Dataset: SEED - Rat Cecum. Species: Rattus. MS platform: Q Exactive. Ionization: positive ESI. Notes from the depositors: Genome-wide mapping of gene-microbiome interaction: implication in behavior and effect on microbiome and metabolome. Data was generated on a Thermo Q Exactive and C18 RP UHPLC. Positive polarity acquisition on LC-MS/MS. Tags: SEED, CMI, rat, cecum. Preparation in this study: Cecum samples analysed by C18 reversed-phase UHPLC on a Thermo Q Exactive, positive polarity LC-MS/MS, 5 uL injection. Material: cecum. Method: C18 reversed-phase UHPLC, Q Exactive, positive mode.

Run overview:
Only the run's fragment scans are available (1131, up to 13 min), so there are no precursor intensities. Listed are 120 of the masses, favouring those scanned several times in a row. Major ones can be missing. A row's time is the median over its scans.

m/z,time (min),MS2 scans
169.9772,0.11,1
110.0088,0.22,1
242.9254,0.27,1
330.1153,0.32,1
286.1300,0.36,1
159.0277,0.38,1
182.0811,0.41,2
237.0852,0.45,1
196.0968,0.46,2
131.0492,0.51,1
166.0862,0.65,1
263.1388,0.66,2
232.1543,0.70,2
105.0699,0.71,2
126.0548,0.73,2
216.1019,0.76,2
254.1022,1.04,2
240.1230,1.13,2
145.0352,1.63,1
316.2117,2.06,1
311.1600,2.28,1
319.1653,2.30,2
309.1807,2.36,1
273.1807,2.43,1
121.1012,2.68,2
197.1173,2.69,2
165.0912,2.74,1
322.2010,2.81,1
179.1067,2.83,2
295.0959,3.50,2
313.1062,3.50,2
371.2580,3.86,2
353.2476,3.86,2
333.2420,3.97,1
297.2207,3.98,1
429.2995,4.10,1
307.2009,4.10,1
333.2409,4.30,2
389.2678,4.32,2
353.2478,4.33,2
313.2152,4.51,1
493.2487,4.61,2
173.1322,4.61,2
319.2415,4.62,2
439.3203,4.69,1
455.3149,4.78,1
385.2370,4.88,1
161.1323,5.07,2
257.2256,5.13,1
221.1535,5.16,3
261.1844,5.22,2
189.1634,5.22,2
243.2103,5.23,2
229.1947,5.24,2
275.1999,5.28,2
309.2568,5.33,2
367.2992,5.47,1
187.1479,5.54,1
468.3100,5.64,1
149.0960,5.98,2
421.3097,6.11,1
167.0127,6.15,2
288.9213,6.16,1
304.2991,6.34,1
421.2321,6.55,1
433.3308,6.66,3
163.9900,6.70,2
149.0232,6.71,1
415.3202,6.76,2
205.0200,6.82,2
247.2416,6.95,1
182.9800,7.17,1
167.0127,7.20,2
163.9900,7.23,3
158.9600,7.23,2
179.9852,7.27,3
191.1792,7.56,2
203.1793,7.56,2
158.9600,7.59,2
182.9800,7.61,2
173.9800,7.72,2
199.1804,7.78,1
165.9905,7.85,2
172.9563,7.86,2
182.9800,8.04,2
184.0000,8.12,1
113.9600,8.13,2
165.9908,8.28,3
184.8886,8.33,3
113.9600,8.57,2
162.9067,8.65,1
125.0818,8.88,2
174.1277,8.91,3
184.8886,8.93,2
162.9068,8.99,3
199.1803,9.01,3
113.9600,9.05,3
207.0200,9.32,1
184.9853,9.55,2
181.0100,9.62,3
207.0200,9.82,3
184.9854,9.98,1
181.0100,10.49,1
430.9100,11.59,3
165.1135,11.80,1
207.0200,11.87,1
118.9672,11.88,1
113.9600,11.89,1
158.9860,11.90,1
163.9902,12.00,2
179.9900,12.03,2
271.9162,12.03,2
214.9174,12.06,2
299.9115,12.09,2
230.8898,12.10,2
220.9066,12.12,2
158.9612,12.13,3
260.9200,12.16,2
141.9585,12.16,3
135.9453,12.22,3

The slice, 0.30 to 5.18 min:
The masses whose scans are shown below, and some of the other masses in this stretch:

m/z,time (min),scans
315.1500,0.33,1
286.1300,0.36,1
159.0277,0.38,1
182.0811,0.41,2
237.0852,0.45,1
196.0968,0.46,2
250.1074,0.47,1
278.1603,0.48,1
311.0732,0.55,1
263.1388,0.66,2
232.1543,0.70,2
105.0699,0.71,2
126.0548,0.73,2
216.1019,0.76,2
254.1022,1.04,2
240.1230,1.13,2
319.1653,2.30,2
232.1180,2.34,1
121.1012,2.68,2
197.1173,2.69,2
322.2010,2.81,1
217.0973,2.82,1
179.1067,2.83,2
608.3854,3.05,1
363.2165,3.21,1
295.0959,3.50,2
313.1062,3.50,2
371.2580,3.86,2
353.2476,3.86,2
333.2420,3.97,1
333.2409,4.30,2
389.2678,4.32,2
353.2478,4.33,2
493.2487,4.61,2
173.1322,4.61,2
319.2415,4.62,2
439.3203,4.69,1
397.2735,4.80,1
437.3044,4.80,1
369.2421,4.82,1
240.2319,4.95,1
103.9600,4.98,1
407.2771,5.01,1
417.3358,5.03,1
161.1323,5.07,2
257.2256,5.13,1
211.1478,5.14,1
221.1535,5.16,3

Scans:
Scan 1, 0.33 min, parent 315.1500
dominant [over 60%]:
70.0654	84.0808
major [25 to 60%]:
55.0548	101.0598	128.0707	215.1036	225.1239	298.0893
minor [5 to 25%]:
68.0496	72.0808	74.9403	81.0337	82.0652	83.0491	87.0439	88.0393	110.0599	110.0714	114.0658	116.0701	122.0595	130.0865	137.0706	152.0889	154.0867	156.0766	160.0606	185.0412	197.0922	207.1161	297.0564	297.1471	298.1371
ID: Fragments with one fitting formula: 156.0766 C6H10N3O2+, 154.0867 C8H12NO2+, 137.0706 C7H9N2O+, 130.0865 C6H12NO2+, 128.0707 C6H10NO2+, 116.0701 C5H10NO2+, 114.0658 C4H8N3O+, 110.0714 C5H8N3+, 110.0599 C6H8NO+, 101.0598 C5H9O2+, 88.0393 C3H6NO2+, 87.0439 C4H7O2+, 84.0808 C5H10N+, 83.0491 C5H7O+, 82.0652 C5H8N+, 81.0337 C5H5O+, 72.0808 C4H10N+, 70.0654 C4H8N+, 68.0496 C4H6N+, 55.0548 C4H7+.

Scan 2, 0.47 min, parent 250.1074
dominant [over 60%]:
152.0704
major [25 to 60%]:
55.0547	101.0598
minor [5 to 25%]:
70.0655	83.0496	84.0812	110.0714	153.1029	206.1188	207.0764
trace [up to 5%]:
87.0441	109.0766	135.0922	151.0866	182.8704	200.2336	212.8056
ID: Formula candidates: C13H16NO4+ 0.90. If right, neutral C13H15NO4, [M+H]+. Under C13H16NO4+: fragments: 152.0704 C8H10NO2+, 101.0598 C5H9O2+, 87.0441 C4H7O2+, 84.0812 C5H10N+, 83.0496 C5H7O+, 70.0655 C4H8N+, 55.0547 C4H7+.

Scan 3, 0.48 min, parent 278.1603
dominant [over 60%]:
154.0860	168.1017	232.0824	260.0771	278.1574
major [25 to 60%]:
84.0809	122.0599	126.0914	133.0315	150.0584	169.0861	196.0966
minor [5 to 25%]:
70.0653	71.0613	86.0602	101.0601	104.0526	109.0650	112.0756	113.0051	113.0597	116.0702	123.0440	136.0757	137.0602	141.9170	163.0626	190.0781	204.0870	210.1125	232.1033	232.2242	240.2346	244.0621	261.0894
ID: Fragments with one fitting formula: 126.0914 C7H12NO+, 116.0702 C5H10NO2+, 113.0597 C6H9O2+, 112.0756 C6H10NO+, 101.0601 C5H9O2+, 86.0602 C4H8NO+, 84.0809 C5H10N+, 70.0653 C4H8N+.

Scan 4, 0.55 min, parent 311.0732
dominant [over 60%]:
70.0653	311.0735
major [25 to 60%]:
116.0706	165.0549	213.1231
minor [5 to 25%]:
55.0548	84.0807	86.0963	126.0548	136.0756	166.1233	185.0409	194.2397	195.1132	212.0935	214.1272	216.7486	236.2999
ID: Formula candidates: C10H19N2O5S2+ 0.17. Fragments with one fitting formula: 136.0756 C8H10NO+, 126.0548 C6H8NO2+, 116.0706 C5H10NO2+, 86.0963 C5H12N+, 84.0807 C5H10N+, 70.0653 C4H8N+, 55.0548 C4H7+.

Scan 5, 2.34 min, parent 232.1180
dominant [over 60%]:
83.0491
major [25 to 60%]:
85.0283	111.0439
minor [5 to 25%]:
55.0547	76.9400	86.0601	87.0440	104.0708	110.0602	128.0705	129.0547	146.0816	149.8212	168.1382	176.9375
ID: Ion formula probably C10H18NO5+. This spectrum alone may not be enough to confirm it. Confidence 0.64.
Annotated peaks:
- 55.0547 C4H7+
- 83.0491 C5H7O+
- 85.0283 C4H5O2+
- 86.0601 C4H8NO+
- 87.0440 C4H7O2+
- 104.0708 C4H10NO2+
- 110.0602 C6H8NO+
- 111.0439 C6H7O2+
- 128.0705 C6H10NO2+
- 129.0547 C6H9O3+
- 146.0816 C6H12NO3+ (loss of C4H6O2)

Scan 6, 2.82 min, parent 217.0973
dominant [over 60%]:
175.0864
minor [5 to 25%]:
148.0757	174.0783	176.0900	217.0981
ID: Ion formula probably C12H13N2O2+. Another ion of the same compound would help confirm this. Confidence 0.69.
Annotated peaks:
- 148.0757 C9H10NO+ (loss of C3H3NO)
- 175.0864 C10H11N2O+ (loss of C2H2O)
- 217.0981 precursor

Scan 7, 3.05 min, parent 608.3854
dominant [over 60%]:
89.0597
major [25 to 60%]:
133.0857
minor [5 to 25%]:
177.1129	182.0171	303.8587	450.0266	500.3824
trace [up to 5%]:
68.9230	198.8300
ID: Ion formula probably C26H58NO14+. This spectrum alone may not be enough to confirm it. Confidence 0.52.
Annotated peaks:
- 89.0597 C4H9O2+
- 133.0857 C6H13O3+
- 177.1129 C8H17O4+
Chance of each structure for C26H54O14 [M+NH4]+:
- HO-PEG13-OH, OCCOCCOCCOCCOCCOCCOCCOCCOCCOCCOCCOCCOCCO: 38%
- not listed: 62%

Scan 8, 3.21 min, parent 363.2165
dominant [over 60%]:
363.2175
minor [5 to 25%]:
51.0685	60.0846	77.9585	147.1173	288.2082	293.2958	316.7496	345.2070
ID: Ion formula probably C21H31O5+.

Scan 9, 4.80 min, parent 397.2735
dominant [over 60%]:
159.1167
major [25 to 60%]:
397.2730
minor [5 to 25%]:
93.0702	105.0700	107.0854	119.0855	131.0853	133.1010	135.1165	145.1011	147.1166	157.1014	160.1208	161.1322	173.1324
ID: Ion formula probably C26H37O3+. Confidence 0.58.
Annotated peaks:
- 93.0702 C7H9+
- 105.0700 C8H9+
- 107.0854 C8H11+
- 119.0855 C9H11+
- 131.0853 C10H11+
- 133.1010 C10H13+
- 135.1165 C10H15+
- 145.1011 C11H13+
- 147.1166 C11H15+
- 157.1014 C12H13+
- 159.1167 C12H15+
- 161.1322 C12H17+
- 173.1324 C13H17+
- 397.2730 precursor

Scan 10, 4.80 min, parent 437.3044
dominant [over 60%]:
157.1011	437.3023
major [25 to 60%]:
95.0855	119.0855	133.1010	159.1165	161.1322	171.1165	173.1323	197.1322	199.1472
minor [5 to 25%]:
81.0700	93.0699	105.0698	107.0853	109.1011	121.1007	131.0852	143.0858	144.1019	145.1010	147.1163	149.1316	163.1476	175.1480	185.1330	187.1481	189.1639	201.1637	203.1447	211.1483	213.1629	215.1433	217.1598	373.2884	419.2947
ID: Composition C29H41O3+; not identified further. Confidence 0.97.
Annotated peaks:
- 81.0700 C6H9+
- 93.0699 C7H9+
- 95.0855 C7H11+
- 105.0698 C8H9+
- 107.0853 C8H11+
- 109.1011 C8H13+
- 119.0855 C9H11+
- 121.1007 C9H13+
- 131.0852 C10H11+
- 133.1010 C10H13+
- 143.0858 C11H11+
- 145.1010 C11H13+
- 147.1163 C11H15+
- 149.1316 C11H17+
- 157.1011 C12H13+
- 159.1165 C12H15+
- 161.1322 C12H17+
- 163.1476 C12H19+
- 171.1165 C13H15+
- 173.1323 C13H17+
- 175.1480 C13H19+
- 185.1330 C14H17+
- 187.1481 C14H19+
- 189.1639 C14H21+
- 197.1322 C15H17+
- 199.1472 C15H19+
- 201.1637 C15H21+
- 211.1483 C16H19+
- 213.1629 C16H21+
- 215.1433 C15H19O+
- 373.2884 C28H37+ (loss of CH2O2 + H2O)
- 419.2947 C29H39O2+ (loss of H2O)
- 437.3023 precursor

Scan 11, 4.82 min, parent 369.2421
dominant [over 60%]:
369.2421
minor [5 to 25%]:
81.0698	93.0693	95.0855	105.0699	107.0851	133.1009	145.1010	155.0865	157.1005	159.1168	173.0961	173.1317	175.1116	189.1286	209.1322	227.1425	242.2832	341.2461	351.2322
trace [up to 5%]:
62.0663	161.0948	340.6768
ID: Composition C24H33O3+; not identified further. Confidence 0.99. Class: Steroids and steroid derivatives.
Annotated peaks:
- 81.0698 C6H9+
- 93.0693 C7H9+
- 95.0855 C7H11+
- 105.0699 C8H9+
- 107.0851 C8H11+
- 133.1009 C10H13+
- 145.1010 C11H13+
- 157.1005 C12H13+
- 159.1168 C12H15+
- 173.0961 C12H13O+
- 173.1317 C13H17+
- 175.1116 C12H15O+
- 209.1322 C16H17+
- 227.1425 C16H19O+
- 341.2461 C23H33O2+ (loss of CO)
- 351.2322 C24H31O2+ (loss of H2O)
- 369.2421 precursor

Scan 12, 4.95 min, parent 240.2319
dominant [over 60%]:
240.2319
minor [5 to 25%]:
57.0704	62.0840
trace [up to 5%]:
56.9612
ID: Ion formula probably C15H30NO+.

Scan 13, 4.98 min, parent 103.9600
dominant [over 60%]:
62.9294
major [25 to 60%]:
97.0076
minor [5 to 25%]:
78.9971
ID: Reads as inorganic or metal-containing ion. Confidence 0.80.

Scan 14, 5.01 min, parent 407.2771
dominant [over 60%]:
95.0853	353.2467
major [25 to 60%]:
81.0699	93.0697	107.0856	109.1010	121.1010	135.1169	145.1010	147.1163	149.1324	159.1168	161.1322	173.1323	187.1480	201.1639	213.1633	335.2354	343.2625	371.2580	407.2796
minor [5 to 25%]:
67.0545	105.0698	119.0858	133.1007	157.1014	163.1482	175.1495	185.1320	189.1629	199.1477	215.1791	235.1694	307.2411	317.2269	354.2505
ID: Ion formula probably C24H39O5+. Confidence 0.85. Class: Steroids and steroid derivatives.
Annotated peaks:
- 67.0545 C5H7+
- 81.0699 C6H9+
- 93.0697 C7H9+
- 95.0853 C7H11+
- 105.0698 C8H9+
- 107.0856 C8H11+
- 109.1010 C8H13+
- 119.0858 C9H11+
- 121.1010 C9H13+
- 133.1007 C10H13+
- 135.1169 C10H15+
- 145.1010 C11H13+
- 147.1163 C11H15+
- 149.1324 C11H17+
- 157.1014 C12H13+
- 159.1168 C12H15+
- 161.1322 C12H17+
- 163.1482 C12H19+
- 173.1323 C13H17+
- 185.1320 C14H17+
- 187.1480 C14H19+
- 189.1629 C14H21+
- 199.1477 C15H19+
- 201.1639 C15H21+
- 213.1633 C16H21+
- 215.1791 C16H23+
- 235.1694 C15H23O2+
- 307.2411 C23H31+
- 317.2269 C24H29+
- 335.2354 C24H31O+
- 343.2625 C23H35O2+ (loss of CH2O2 + H2O)
- 353.2467 C24H33O2+ (loss of 3 H2O)
- 371.2580 C24H35O3+ (loss of 2 H2O)
- 407.2796 precursor

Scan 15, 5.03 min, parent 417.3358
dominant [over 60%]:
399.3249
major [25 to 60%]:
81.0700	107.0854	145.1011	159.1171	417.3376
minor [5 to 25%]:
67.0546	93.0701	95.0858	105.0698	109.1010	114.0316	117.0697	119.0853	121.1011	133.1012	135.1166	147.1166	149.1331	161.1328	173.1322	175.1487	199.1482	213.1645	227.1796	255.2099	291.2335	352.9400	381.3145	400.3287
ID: Composition C27H45O3+; not identified further. Confidence 1.00. Class: Steroids and steroid derivatives.
Annotated peaks:
- 67.0546 C5H7+
- 81.0700 C6H9+
- 93.0701 C7H9+
- 95.0858 C7H11+
- 105.0698 C8H9+
- 107.0854 C8H11+
- 109.1010 C8H13+
- 117.0697 C9H9+
- 119.0853 C9H11+
- 121.1011 C9H13+
- 133.1012 C10H13+
- 135.1166 C10H15+
- 145.1011 C11H13+
- 147.1166 C11H15+
- 149.1331 C11H17+
- 159.1171 C12H15+
- 161.1328 C12H17+
- 173.1322 C13H17+
- 175.1487 C13H19+
- 199.1482 C15H19+
- 213.1645 C16H21+
- 227.1796 C17H23+
- 255.2099 C19H27+
- 381.3145 C27H41O+ (loss of 2 H2O)
- 399.3249 C27H43O2+ (loss of H2O)
- 417.3376 precursor

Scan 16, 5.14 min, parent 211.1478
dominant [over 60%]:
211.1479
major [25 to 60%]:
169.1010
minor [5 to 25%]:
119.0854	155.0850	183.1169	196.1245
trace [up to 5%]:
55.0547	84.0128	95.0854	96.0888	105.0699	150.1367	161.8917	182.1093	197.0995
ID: Composition C16H19+; not identified further. Confidence 1.00.
Annotated peaks:
- 55.0547 C4H7+
- 95.0854 C7H11+
- 105.0699 C8H9+
- 119.0854 C9H11+ (loss of C7H8)
- 155.0850 C12H11+ (loss of C4H8)
- 169.1010 C13H13+ (loss of C3H6)
- 183.1169 C14H15+ (loss of C2H4)
- 196.1245 C15H16+•
- 211.1479 precursor

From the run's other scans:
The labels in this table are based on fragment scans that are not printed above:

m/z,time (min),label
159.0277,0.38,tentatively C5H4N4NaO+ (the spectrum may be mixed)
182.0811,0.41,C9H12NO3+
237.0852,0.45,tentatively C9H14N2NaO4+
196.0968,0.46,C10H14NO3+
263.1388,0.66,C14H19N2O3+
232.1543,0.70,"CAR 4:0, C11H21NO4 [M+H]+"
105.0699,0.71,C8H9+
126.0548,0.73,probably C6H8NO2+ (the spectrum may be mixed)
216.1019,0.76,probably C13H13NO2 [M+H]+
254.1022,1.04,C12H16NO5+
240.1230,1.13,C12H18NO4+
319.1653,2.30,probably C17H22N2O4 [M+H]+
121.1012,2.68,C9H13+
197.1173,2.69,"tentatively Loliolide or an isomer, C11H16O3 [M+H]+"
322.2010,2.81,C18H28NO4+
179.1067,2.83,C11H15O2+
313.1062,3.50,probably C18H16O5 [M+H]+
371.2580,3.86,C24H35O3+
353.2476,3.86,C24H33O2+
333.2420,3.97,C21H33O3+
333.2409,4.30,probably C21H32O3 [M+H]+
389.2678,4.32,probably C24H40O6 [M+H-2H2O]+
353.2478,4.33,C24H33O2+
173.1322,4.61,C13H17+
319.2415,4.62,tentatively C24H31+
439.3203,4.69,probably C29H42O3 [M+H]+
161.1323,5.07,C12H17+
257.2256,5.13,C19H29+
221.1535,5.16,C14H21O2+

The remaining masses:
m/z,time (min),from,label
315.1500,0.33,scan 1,unlabelled
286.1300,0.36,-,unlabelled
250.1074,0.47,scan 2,unlabelled
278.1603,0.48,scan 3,unlabelled
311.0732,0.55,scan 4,unlabelled
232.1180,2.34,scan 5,tentatively C10H18NO5+
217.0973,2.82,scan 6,tentatively C12H13N2O2+
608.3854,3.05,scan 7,tentatively C26H58NO14+
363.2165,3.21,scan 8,tentatively C21H31O5+
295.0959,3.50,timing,probably [M+H-H2O]+ of the molecule that gives 313.1062 (C18H16O5)
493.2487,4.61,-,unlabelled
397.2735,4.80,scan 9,tentatively C26H37O3+
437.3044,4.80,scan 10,C29H41O3+
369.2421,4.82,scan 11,C24H33O3+
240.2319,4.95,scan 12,tentatively C15H30NO+
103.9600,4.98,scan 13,probably an inorganic or metal-containing ion
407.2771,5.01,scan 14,tentatively C24H39O5+
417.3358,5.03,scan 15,C27H45O3+
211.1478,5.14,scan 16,C16H19+

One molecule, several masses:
- At 3.50 min, 2 masses probably come from one molecule, C18H16O5: 313.1062 [M+H]+ and 295.0959 [M+H-H2O]+.